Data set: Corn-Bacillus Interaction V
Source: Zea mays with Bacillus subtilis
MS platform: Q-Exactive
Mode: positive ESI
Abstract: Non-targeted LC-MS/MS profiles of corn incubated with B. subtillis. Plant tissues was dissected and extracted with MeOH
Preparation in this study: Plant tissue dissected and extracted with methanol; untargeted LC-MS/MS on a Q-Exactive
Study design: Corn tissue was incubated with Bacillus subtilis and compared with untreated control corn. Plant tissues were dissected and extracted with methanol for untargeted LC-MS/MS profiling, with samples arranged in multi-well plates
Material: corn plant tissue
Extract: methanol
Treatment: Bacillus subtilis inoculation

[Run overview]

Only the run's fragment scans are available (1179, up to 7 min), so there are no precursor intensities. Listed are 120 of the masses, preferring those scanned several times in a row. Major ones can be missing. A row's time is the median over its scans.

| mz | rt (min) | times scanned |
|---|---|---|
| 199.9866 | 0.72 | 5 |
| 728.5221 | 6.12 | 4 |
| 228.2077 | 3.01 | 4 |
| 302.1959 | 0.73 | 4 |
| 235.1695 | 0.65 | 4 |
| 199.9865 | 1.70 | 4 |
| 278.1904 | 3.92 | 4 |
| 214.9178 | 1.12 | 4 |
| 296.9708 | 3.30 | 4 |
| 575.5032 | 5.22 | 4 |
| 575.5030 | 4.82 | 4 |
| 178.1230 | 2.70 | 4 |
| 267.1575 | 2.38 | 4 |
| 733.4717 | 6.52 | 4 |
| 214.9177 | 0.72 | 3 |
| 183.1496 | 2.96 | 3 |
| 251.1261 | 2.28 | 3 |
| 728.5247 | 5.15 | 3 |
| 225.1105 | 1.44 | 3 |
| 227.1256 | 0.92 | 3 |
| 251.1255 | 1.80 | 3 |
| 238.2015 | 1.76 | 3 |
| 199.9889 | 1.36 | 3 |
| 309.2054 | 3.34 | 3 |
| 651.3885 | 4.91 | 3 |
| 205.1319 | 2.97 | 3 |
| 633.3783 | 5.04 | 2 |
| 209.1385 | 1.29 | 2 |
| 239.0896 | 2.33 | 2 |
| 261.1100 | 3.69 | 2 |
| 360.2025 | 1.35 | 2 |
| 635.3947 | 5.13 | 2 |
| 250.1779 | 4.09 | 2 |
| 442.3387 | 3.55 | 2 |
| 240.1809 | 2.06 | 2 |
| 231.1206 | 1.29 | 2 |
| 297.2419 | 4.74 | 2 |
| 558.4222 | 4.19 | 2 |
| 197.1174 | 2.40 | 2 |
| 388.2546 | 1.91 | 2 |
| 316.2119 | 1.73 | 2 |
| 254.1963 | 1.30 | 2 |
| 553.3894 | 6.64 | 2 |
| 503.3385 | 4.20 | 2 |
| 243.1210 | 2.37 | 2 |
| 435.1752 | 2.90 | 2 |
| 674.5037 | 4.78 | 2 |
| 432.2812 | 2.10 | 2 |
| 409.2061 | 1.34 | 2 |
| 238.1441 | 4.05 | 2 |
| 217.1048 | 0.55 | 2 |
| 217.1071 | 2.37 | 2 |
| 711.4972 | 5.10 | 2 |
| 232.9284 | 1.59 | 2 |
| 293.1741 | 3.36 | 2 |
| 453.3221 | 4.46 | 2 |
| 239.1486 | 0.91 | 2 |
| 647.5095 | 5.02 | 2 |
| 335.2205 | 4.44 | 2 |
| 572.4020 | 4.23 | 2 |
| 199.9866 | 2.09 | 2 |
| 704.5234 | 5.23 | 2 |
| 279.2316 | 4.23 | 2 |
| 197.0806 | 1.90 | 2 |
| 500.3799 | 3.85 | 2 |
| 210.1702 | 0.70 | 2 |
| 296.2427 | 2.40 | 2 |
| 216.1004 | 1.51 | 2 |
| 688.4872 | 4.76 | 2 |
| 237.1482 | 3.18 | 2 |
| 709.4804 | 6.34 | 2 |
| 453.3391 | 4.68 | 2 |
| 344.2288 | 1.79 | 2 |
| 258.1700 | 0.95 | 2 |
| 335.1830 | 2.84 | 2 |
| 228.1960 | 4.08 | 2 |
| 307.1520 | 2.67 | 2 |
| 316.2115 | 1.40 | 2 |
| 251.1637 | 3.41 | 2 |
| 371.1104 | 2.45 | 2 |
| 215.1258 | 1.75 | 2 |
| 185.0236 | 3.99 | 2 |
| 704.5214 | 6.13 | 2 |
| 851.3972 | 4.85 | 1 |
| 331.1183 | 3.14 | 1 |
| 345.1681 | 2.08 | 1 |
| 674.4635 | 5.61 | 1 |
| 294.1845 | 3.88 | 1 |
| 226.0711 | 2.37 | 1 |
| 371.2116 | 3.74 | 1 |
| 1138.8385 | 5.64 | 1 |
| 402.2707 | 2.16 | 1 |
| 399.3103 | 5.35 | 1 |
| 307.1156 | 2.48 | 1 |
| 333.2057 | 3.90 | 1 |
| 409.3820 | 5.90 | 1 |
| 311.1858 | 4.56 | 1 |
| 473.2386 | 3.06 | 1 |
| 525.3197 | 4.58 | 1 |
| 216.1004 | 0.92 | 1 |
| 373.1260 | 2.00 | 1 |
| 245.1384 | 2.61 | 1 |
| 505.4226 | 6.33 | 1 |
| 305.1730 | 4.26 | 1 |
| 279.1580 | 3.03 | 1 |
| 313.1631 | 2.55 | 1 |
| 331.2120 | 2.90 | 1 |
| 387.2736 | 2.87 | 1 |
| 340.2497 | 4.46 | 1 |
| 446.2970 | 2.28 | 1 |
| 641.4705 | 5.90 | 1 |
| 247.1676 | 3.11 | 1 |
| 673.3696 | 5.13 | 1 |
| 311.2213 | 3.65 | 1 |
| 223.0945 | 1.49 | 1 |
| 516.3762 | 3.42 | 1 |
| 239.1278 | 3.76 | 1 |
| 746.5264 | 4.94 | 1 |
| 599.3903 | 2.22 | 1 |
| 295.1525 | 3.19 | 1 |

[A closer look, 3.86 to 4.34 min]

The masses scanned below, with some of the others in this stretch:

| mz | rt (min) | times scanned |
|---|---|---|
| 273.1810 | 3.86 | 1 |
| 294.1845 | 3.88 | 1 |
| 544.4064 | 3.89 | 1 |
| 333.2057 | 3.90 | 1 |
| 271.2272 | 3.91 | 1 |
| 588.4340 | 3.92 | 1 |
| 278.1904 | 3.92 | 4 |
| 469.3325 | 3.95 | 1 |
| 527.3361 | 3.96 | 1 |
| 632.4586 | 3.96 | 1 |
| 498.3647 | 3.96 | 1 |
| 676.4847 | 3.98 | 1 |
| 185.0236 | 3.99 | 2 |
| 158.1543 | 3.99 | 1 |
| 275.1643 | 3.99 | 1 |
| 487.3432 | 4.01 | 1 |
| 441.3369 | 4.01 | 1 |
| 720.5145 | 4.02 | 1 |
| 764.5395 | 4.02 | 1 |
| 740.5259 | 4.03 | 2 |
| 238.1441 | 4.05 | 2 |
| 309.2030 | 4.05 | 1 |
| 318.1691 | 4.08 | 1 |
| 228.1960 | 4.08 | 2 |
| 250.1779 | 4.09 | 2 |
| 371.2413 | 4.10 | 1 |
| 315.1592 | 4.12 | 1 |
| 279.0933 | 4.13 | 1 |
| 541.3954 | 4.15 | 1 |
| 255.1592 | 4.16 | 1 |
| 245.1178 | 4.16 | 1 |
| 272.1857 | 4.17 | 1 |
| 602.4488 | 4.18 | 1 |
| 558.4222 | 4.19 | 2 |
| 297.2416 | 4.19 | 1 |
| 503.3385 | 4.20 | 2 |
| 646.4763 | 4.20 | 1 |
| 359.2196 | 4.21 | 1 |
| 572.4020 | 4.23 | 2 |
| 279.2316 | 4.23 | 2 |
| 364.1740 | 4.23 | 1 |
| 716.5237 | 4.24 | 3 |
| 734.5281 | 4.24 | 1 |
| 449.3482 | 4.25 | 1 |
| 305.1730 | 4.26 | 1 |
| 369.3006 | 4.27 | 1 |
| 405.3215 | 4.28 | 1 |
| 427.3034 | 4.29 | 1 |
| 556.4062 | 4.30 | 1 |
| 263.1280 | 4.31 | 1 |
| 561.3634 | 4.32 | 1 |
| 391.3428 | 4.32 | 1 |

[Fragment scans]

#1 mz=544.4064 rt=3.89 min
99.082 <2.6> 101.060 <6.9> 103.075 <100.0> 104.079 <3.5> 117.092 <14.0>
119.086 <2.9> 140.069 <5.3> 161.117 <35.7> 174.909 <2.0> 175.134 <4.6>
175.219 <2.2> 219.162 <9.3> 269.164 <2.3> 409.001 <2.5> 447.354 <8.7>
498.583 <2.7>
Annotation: Ion C26H58NO10+, likely [M+NH4]+ of C26H54O10; structure open. (p = 0.97).
Peaks: 101.060 = C5H9O2+ | 103.075 = C5H11O2+ | 161.117 = C8H17O3+
Structure candidates for C26H54O10 [M+NH4]+, most likely first: CC(O)COC(C)COC(C)COC(C)COC(C)COC(C)COC(C)COC(C)COCCO (in silico) (0.13) | CC(CO)OCC(C)OCC(C)OCC(C)OCC(C)OCC(C)OCC(C)OCC(C)OCCO (in silico) (0.08) | not listed (0.79)

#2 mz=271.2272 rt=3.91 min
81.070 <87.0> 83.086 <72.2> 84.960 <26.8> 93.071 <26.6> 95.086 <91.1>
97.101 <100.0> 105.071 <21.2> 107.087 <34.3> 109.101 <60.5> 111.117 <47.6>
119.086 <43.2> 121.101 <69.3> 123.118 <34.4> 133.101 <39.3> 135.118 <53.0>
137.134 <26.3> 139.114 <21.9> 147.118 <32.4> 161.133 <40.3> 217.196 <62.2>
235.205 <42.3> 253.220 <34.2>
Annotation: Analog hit: 12-Hydroxy lauric acid | O=C(O)CCCCCCCCCCCO | [M+H]+ | delta +54.0470 | +C4H6. Ion C16H31O3+, neutral C16H30O3. The scaffold is a hypothesis.
Peaks: 81.070 = C6H9+ loss of C10H22O3 | 83.086 = C6H11+ loss of C10H20O3 | 93.071 = C7H9+ | 95.086 = C7H11+ loss of C9H20O3 | 97.101 = C7H13+ loss of C9H18O3 | 107.087 = C8H11+ | 109.101 = C8H13+ loss of C8H18O3 | 111.117 = C8H15+ loss of C8H16O3 | 121.101 = C9H13+ | 133.101 = C10H13+ | 217.196 = C16H25+ loss of 3 H2O | 235.205 = C16H27O+ loss of 2 H2O

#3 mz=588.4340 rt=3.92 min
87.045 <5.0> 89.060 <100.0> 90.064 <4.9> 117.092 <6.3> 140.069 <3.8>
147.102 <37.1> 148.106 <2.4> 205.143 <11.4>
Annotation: Ion C28H62NO11+, likely [M+NH4]+ of C28H58O11; structure open. (p = 0.96). Likely class: Organooxygen compounds.
Peaks: 87.045 = C4H7O2+ | 89.060 = C4H9O2+ | 147.102 = C7H15O3+ | 205.143 = C10H21O4+
Structure candidates for C28H58O11 [M+NH4]+, most likely first: CC(CO)OCC(C)OCC(C)OCC(C)OCC(C)OCC(C)OCC(C)OCC(C)OCCOCCO (in silico) (0.19) | CC(O)COC(C)COC(C)COC(C)COC(C)COC(C)COC(C)COC(C)COCCOCCO (in silico) (0.03) | not listed (0.78)

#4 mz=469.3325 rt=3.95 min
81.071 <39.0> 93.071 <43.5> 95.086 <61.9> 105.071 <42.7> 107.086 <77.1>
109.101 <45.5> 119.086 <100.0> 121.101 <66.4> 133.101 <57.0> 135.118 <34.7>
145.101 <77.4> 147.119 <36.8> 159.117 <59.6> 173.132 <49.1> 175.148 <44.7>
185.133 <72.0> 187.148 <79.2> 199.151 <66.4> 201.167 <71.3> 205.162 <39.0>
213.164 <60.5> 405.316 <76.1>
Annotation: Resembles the [M+H]+ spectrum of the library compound (C=C(C)C1CCC2(C(=O)O)CCC3(C)C(CCC4C5(C)CCC(=O)C(C)(C)C5C(O)CC43C)C12, m/z 471.3469); the precursor differs by -H2. So [M+H]+ of C30H44O4. Suggests two fewer hydrogens (one more ring or double bond). The link is tentative.
Peaks: 81.071 = C6H9+ | 93.071 = C7H9+ | 95.086 = C7H11+ | 107.086 = C8H11+ | 109.101 = C8H13+ | 119.086 = C9H11+ | 121.101 = C9H13+ | 133.101 = C10H13+ | 145.101 = C11H13+ | 159.117 = C12H15+ | 173.132 = C13H17+ | 175.148 = C13H19+ | 185.133 = C14H17+ | 187.148 = C14H19+ | 213.164 = C16H21+ | 405.316 = C29H41O+ loss of CH2O2 + H2O

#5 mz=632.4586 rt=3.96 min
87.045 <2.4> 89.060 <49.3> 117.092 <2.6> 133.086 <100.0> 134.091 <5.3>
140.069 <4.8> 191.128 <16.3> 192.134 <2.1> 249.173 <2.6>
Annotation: Ion C30H66NO12+, likely [M+NH4]+ of C30H62O12; structure open. (p = 0.90). Likely class: Organooxygen compounds.
Peaks: 89.060 = C4H9O2+ | 133.086 = C6H13O3+ | 191.128 = C9H19O4+
Structure candidates for C30H62O12 [M+NH4]+, most likely first: CC(CO)OCC(C)OCC(C)OCC(C)OCC(C)OCC(C)OCC(C)OCC(C)OCCOCCOCCO (in silico) (0.10) | not listed (0.90)

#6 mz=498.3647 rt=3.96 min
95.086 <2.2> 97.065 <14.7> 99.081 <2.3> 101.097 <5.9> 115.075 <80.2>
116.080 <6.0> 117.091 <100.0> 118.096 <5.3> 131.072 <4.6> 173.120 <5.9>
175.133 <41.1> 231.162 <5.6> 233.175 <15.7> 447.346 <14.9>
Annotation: Ion C24H52NO9+, likely [M+NH4]+ of C24H48O9; structure open. (p = 0.91).
Peaks: 97.065 = C6H9O+ | 115.075 = C6H11O2+ | 117.091 = C6H13O2+ | 175.133 = C9H19O3+ | 233.175 = C12H25O4+

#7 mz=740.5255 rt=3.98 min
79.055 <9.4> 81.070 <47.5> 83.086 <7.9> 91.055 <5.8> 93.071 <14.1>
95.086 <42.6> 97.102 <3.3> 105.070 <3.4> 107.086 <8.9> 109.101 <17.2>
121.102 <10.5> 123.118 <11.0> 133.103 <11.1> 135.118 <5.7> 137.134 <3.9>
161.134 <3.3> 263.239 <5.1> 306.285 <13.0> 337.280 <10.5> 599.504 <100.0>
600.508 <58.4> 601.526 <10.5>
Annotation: phosphatidylethanolamine; PE 36:4; C41H74NO8P; [M+H]+.
Peaks: 79.055 = C6H7+ | 81.070 = C6H9+ | 83.086 = C6H11+ | 91.055 = C7H7+ | 93.071 = C7H9+ | 95.086 = C7H11+ | 107.086 = C8H11+ | 109.101 = C8H13+ | 599.504 = C39H67O4+ loss of C2H8NO4P

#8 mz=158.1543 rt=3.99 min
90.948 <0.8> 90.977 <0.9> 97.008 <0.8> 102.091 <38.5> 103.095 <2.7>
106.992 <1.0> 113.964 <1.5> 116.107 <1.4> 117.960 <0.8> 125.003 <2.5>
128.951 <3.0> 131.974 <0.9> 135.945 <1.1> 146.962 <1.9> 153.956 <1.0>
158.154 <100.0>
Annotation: Ion C9H20NO+, likely [M+H]+ of C9H19NO; structure open. (p = 0.97).
Peaks: 102.091 = C5H12NO+ loss of C4H8 | 158.154 = precursor

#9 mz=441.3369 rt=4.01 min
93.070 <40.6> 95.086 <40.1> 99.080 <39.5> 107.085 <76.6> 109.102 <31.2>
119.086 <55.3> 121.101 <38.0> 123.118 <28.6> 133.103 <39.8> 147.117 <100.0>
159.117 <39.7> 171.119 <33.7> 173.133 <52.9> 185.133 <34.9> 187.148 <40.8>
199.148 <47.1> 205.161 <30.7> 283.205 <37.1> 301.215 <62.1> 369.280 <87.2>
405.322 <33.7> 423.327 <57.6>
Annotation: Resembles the [M+H]+ spectrum of 9-acetyl-17-hydroxy-10,14-dimethyl-20-oxahexacyclo[11.9.0.0<2,10>.0<4,9>.0<14, 19>.0<19,21>]docosane (CC(=O)C12CCCCC1CC1C3CC4OC45CC(O)CCC5(C)C3CCC12C, m/z 387.2894); the precursor differs by +C4H6. So [M+H]+ of C29H44O3. The link is tentative.
Peaks: 93.070 = C7H9+ | 95.086 = C7H11+ | 107.085 = C8H11+ | 119.086 = C9H11+ | 121.101 = C9H13+ | 147.117 = C11H15+ | 159.117 = C12H15+ | 173.133 = C13H17+ | 185.133 = C14H17+ | 187.148 = C14H19+ | 199.148 = C15H19+ | 369.280 = C25H37O2+ loss of C4H8O | 423.327 = C29H43O2+ loss of H2O

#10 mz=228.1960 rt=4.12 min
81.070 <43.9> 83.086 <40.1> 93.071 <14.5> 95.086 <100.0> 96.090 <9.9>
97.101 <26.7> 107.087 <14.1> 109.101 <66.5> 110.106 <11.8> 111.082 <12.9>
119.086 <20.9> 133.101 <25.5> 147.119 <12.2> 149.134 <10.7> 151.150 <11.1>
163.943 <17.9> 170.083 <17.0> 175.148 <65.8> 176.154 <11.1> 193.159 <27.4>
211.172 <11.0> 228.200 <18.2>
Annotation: The ion is C13H26NO2+. (p = 1.00). Likely class: Fatty Acyls.
Peaks: 81.070 = C6H9+ loss of C7H17NO2 | 83.086 = C6H11+ loss of C7H15NO2 | 93.071 = C7H9+ | 95.086 = C7H11+ loss of C6H15NO2 | 97.101 = C7H13+ loss of C6H13NO2 | 109.101 = C8H13+ loss of C5H13NO2 | 119.086 = C9H11+ | 133.101 = C10H13+ | 175.148 = C13H19+ loss of 2 H2O + NH3 | 193.159 = C13H21O+ loss of H2O + NH3

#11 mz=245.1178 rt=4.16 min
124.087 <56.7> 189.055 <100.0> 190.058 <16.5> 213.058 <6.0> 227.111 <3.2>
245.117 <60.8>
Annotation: Tentatively Osthole, COc1ccc2ccc(=O)oc2c1CC=C(C)C (C15H16O3, [M+H]+). (p = 0.52).
Peaks: 189.055 = C11H9O3+ loss of C4H8 | 245.117 = precursor
Structure candidates for C15H16O3 [M+H]+, most likely first: Osthole, COc1ccc2ccc(=O)oc2c1CC=C(C)C (0.52) | 5-methoxy-6-(3-methylbut-3-enyl)chromen-2-one, C=C(C)CCc1ccc2oc(=O)ccc2c1OC (0.05) | not listed (0.43)

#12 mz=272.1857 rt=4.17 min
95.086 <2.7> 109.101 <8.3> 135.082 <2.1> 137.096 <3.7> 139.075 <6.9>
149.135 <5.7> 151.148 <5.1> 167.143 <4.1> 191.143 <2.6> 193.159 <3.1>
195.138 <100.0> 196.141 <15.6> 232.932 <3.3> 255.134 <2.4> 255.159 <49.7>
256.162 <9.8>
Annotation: Ion C14H26NO4+, likely [M+NH4]+ of C14H22O4; structure open. (p = 0.99).
Peaks: 109.101 = C8H13+ loss of C6H13NO4 | 139.075 = C8H11O2+ loss of C6H15NO2 | 151.148 = C11H19+ loss of C3H7NO4 | 167.143 = C11H19O+ loss of C3H7NO3 | 195.138 = C12H19O2+ loss of C2H7NO2 | 255.159 = C14H23O4+ loss of NH3
Structure candidates for C14H22O4 [M+NH4]+, most likely first: CCC1(C(C)C)OC(=O)C(=C(C)OC(C)=O)C1C (0.17) | CC(C)(C)CC(C)(C)C1=CC(=O)OC1CC(=O)O (0.06) | CCC1(CC)OC(=O)C(=C(C)OC(C)=O)C1(C)C (0.05) | not listed (0.72)

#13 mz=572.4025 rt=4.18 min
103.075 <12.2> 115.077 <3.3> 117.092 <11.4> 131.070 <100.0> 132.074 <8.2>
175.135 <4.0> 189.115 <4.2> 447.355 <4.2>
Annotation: Ion C27H58NO11+, likely [M+NH4]+ of C27H54O11; structure open. (p = 0.99). Likely class: Organooxygen compounds.
Peaks: 103.075 = C5H11O2+ | 131.070 = C6H11O3+
Structure candidates for C27H54O11 [M+NH4]+, most likely first: CC(O)COC(C)COC(C)COC(C)COC(C)COC(C)COC(C)COC(C)COC(C)C(=O)O (in silico) (0.21) | CC(O)COC(C)COC(C)COC(C)C(=O)OC(C)COC(C)COC(C)COC(C)COC(C)CO (0.06) | CC(O)COC(C)COC(C)COC(C)COC(C)COC(C)COC(C)COC(C)COCCC(=O)O (0.04) | not listed (0.69)

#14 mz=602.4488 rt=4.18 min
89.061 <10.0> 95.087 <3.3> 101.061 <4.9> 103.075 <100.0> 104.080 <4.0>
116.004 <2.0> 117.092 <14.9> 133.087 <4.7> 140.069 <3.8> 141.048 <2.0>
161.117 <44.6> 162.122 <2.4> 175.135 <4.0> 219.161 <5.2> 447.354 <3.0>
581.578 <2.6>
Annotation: Ion C29H64NO11+, likely [M+NH4]+ of C29H60O11; structure open. (p = 0.97).
Peaks: 89.061 = C4H9O2+ | 101.061 = C5H9O2+ | 103.075 = C5H11O2+ | 161.117 = C8H17O3+
Structure candidates for C29H60O11 [M+NH4]+, most likely first: CC(O)COC(C)COC(C)COC(C)COC(C)COC(C)COC(C)COC(C)COC(C)COCCO (in silico) (0.12) | CCOCC(O)COC(C)COC(C)COC(C)COC(C)COC(C)COC(C)COC(C)COC(C)CO (0.05) | CC(CO)OCC(C)OCC(C)OCC(C)OCC(C)OCC(C)OCC(C)OCC(C)OCC(C)OCCO (in silico) (0.04) | not listed (0.79)

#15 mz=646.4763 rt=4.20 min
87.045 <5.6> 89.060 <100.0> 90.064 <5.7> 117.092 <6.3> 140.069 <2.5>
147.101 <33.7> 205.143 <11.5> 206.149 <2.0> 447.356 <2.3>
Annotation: Ion C31H68NO12+, likely [M+NH4]+ of C31H64O12; structure open. (p = 0.97).
Peaks: 87.045 = C4H7O2+ | 89.060 = C4H9O2+ | 147.101 = C7H15O3+ | 205.143 = C10H21O4+
Structure candidates for C31H64O12 [M+NH4]+, most likely first: CC(CO)OCC(C)OCC(C)OCC(C)OCC(C)OCC(C)OCC(C)OCC(C)OCC(C)OCCOCCO (in silico) (0.13) | COCC(O)COC(C)COC(C)COC(C)COC(C)COC(C)COC(C)COC(C)COC(C)COC(C)CO (0.06) | CC(O)COC(C)COC(C)COC(C)COC(C)COC(C)COC(C)COC(C)COC(C)COCCOCCO (in silico) (0.03) | not listed (0.78)

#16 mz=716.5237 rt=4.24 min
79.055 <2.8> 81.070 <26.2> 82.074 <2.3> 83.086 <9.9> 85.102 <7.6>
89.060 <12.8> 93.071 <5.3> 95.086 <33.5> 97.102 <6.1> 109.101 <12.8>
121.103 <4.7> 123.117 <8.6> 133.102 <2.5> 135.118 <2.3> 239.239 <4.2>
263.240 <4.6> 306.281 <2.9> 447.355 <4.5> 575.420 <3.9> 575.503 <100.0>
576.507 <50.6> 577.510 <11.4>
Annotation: [M+H]+ of PE 34:2, C39H74NO8P (rule-based lipid annotation).
Peaks: 81.070 = C6H9+ | 83.086 = C6H11+ | 85.102 = C6H13+ | 93.071 = C7H9+ | 95.086 = C7H11+ | 97.102 = C7H13+ | 109.101 = C8H13+ | 123.117 = C9H15+ | 575.503 = C37H67O4+ loss of C2H8NO4P

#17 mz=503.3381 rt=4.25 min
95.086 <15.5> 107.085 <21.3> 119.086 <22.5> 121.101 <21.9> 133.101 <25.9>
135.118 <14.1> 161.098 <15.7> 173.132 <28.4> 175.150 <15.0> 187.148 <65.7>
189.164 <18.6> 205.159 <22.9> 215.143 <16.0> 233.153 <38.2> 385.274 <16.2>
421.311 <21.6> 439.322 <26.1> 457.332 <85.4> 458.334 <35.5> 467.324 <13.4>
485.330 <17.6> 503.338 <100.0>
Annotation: Ion C30H47O6+, likely [M+H]+ of C30H46O6; structure open. (p = 0.96). Likely class: Prenol lipids.
Peaks: 95.086 = C7H11+ | 107.085 = C8H11+ | 119.086 = C9H11+ | 121.101 = C9H13+ | 133.101 = C10H13+ | 173.132 = C13H17+ | 187.148 = C14H19+ | 189.164 = C14H21+ | 205.159 = C14H21O+ | 215.143 = C15H19O+ | 233.153 = C15H21O2+ | 385.274 = C25H37O3+ loss of C5H10O3 | 421.311 = C29H41O2+ | 439.322 = C29H43O3+ loss of CH2O2 + H2O | 457.332 = C29H45O4+ loss of CH2O2 | 503.338 = precursor

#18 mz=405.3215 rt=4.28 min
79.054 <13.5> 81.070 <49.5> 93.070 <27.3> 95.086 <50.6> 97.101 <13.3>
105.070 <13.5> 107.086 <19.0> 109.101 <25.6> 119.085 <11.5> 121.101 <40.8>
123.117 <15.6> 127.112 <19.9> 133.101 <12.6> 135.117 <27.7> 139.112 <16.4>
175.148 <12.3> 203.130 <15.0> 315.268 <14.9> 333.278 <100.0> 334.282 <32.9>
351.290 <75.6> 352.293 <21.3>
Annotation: Ion C22H45O6+, likely [M+H]+ of C22H44O6; structure open. (p = 0.99). Likely class: Fatty Acyls.
Peaks: 79.054 = C6H7+ | 81.070 = C6H9+ | 93.070 = C7H9+ | 95.086 = C7H11+ | 97.101 = C7H13+ | 105.070 = C8H9+ | 107.086 = C8H11+ | 109.101 = C8H13+ | 119.085 = C9H11+ | 121.101 = C9H13+ | 123.117 = C9H15+ | 127.112 = C8H15O+ | 133.101 = C10H13+ | 135.117 = C10H15+ | 139.112 = C9H15O+ | 175.148 = C13H19+ | 315.268 = C22H35O+ | 333.278 = C22H37O2+ | 351.290 = C22H39O3+ loss of 3 H2O
Structure candidates for C22H44O6 [M+H]+, most likely first: CCCCCCCC(O)C(O)CCC(O)C(O)CCCCCCCCC(=O)O (in silico) (0.07) | 3,5,10,14,15-pentahydroxy-12,16-dimethylicosan-2-one, CCCCC(C)C(O)C(O)CC(C)CC(O)CCCCC(O)CC(O)C(C)=O (0.07) | 9,10,12,13-tetrahydroxydocosanoic acid, CCCCCCCCCC(O)C(O)CC(O)C(O)CCCCCCCC(=O)O (0.07) | not listed (0.79)

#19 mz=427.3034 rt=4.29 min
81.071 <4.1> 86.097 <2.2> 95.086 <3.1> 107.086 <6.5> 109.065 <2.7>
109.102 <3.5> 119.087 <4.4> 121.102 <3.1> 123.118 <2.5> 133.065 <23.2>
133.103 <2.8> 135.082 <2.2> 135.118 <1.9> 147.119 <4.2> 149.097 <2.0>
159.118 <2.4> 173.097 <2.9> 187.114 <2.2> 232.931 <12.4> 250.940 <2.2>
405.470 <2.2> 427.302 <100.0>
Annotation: Appears at about the same time as scan 18, and together they fit one molecule, C22H44O6, as [M+H]+ there and [M+Na]+ here. So this ion is probably C22H44NaO6+.
Peaks: 81.071 = C6H9+ | 95.086 = C7H11+ | 107.086 = C8H11+ | 109.065 = C7H9O+ | 109.102 = C8H13+ | 119.087 = C9H11+ | 121.102 = C9H13+ | 123.118 = C9H15+ | 133.065 = C9H9O+ | 149.097 = C10H13O+ | 427.302 = precursor

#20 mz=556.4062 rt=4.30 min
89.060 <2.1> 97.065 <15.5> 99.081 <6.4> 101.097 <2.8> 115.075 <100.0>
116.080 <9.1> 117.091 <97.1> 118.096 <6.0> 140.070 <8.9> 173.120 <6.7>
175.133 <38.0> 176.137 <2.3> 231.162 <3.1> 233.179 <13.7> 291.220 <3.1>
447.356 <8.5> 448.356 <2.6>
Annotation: Ion C27H58NO10+, likely [M+NH4]+ of C27H54O10; structure open. (p = 0.95).
Peaks: 97.065 = C6H9O+ | 99.081 = C6H11O+ | 115.075 = C6H11O2+ | 117.091 = C6H13O2+ | 175.133 = C9H19O3+ | 233.179 = C15H23NO+•

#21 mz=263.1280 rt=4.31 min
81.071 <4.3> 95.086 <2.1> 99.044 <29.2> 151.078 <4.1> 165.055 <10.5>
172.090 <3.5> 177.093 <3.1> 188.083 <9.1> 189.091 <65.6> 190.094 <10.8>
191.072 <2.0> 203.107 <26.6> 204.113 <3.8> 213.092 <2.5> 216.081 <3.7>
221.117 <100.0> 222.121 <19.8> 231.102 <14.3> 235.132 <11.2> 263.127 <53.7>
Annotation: The ion is C15H19O4+. (p = 1.00).
Peaks: 81.071 = C6H9+ loss of C9H10O4 | 99.044 = C5H7O2+ loss of C10H12O2 | 165.055 = C9H9O3+ loss of C6H10O | 189.091 = C12H13O2+ loss of C3H6O2 | 203.107 = C13H15O2+ loss of C2H4O2 | 221.117 = C13H17O3+ loss of C2H2O | 231.102 = C14H15O3+ loss of CH4O | 235.132 = C14H19O3+ loss of CO | 263.127 = precursor

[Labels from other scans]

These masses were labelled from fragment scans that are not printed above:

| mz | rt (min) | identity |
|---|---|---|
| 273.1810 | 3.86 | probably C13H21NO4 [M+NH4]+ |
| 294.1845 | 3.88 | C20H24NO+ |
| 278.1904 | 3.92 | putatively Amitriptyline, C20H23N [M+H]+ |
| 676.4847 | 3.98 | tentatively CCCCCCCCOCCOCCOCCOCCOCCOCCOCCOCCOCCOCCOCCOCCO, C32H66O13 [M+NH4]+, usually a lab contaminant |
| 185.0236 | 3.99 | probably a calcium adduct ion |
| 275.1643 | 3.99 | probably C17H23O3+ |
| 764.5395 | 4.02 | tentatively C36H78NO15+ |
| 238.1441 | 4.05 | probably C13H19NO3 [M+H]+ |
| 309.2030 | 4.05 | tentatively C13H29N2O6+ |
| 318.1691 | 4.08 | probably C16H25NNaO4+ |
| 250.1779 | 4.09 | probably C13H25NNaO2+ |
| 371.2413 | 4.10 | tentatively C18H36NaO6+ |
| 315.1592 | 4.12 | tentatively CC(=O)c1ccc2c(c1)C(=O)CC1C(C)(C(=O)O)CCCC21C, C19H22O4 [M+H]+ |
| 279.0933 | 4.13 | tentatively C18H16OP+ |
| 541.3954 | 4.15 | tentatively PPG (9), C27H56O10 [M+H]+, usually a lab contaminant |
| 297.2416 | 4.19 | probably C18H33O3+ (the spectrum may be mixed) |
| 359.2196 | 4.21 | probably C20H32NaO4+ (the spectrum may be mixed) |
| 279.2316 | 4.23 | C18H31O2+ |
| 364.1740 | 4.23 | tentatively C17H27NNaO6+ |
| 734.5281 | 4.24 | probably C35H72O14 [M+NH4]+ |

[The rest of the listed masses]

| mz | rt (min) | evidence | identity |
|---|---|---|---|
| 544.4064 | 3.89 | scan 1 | probably C26H54O10 [M+NH4]+, in a PEG-type series, so probably a contaminant |
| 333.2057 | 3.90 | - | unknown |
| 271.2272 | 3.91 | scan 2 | probably C16H30O3 [M+H]+ |
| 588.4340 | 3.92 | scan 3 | probably C28H58O11 [M+NH4]+, in a PEG-type series, so probably a contaminant |
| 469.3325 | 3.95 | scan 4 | probably C30H44O4 [M+H]+ |
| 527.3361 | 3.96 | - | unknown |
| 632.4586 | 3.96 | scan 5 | probably C30H62O12 [M+NH4]+, in a PEG-type series, so probably a contaminant |
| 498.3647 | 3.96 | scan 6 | probably C24H48O9 [M+NH4]+ |
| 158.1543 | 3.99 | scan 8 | probably C9H19NO [M+H]+ |
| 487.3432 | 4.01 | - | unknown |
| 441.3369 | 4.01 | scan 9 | probably C29H44O3 [M+H]+ |
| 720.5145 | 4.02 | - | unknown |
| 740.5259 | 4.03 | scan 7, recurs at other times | PE 36:4, C41H74NO8P [M+H]+ (perhaps background, or a peak's tail) |
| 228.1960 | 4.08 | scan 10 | C13H26NO2+ |
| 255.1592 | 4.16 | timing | probably [M+H]+ of the molecule that gives 272.1857 (C14H22O4) |
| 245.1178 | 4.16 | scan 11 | tentatively Osthole, C15H16O3 [M+H]+ |
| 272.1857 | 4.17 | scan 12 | probably C14H22O4 [M+NH4]+ |
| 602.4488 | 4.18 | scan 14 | probably C29H60O11 [M+NH4]+ |
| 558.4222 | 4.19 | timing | probably [M+NH4]+ of the molecule that gives 541.3954 (tentatively PPG (9)), usually a lab contaminant |
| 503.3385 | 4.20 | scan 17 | probably C30H46O6 [M+H]+ |
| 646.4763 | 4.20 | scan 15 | probably C31H64O12 [M+NH4]+ |
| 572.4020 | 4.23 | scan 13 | probably C27H54O11 [M+NH4]+ |
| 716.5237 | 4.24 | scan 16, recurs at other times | PE 34:2, C39H74NO8P [M+H]+ (perhaps background, or a peak's tail) |
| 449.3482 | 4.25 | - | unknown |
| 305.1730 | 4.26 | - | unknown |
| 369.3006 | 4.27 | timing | probably [M+H-2H2O]+ of the molecule that gives 405.3215 (C22H44O6) |
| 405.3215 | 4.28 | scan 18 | probably C22H44O6 [M+H]+ |
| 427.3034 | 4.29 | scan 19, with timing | probably [M+Na]+ of the molecule that gives 405.3215 (C22H44O6) |
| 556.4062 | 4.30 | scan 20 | probably C27H54O10 [M+NH4]+ |
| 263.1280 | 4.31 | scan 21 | C15H19O4+ |
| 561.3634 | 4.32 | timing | probably [M+Na]+ of the molecule that gives 556.4062 (C27H54O10) |
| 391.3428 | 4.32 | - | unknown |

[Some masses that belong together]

- At 4.15 min, 2 masses probably come from one molecule, tentatively PPG (9) (C27H56O10), usually a lab contaminant: 541.3954 [M+H]+ and 558.4222 [M+NH4]+.
- At 4.17 min, 2 masses probably come from one molecule, C14H22O4: 272.1857 [M+NH4]+ and 255.1592 [M+H]+.
- At 4.28 min, 3 masses probably come from one molecule, C22H44O6: 405.3215 [M+H]+, 427.3034 [M+Na]+ and 369.3006 [M+H-2H2O]+.
- At 4.30 min, 2 masses probably come from one molecule, C27H54O10: 556.4062 [M+NH4]+ and 561.3634 [M+Na]+.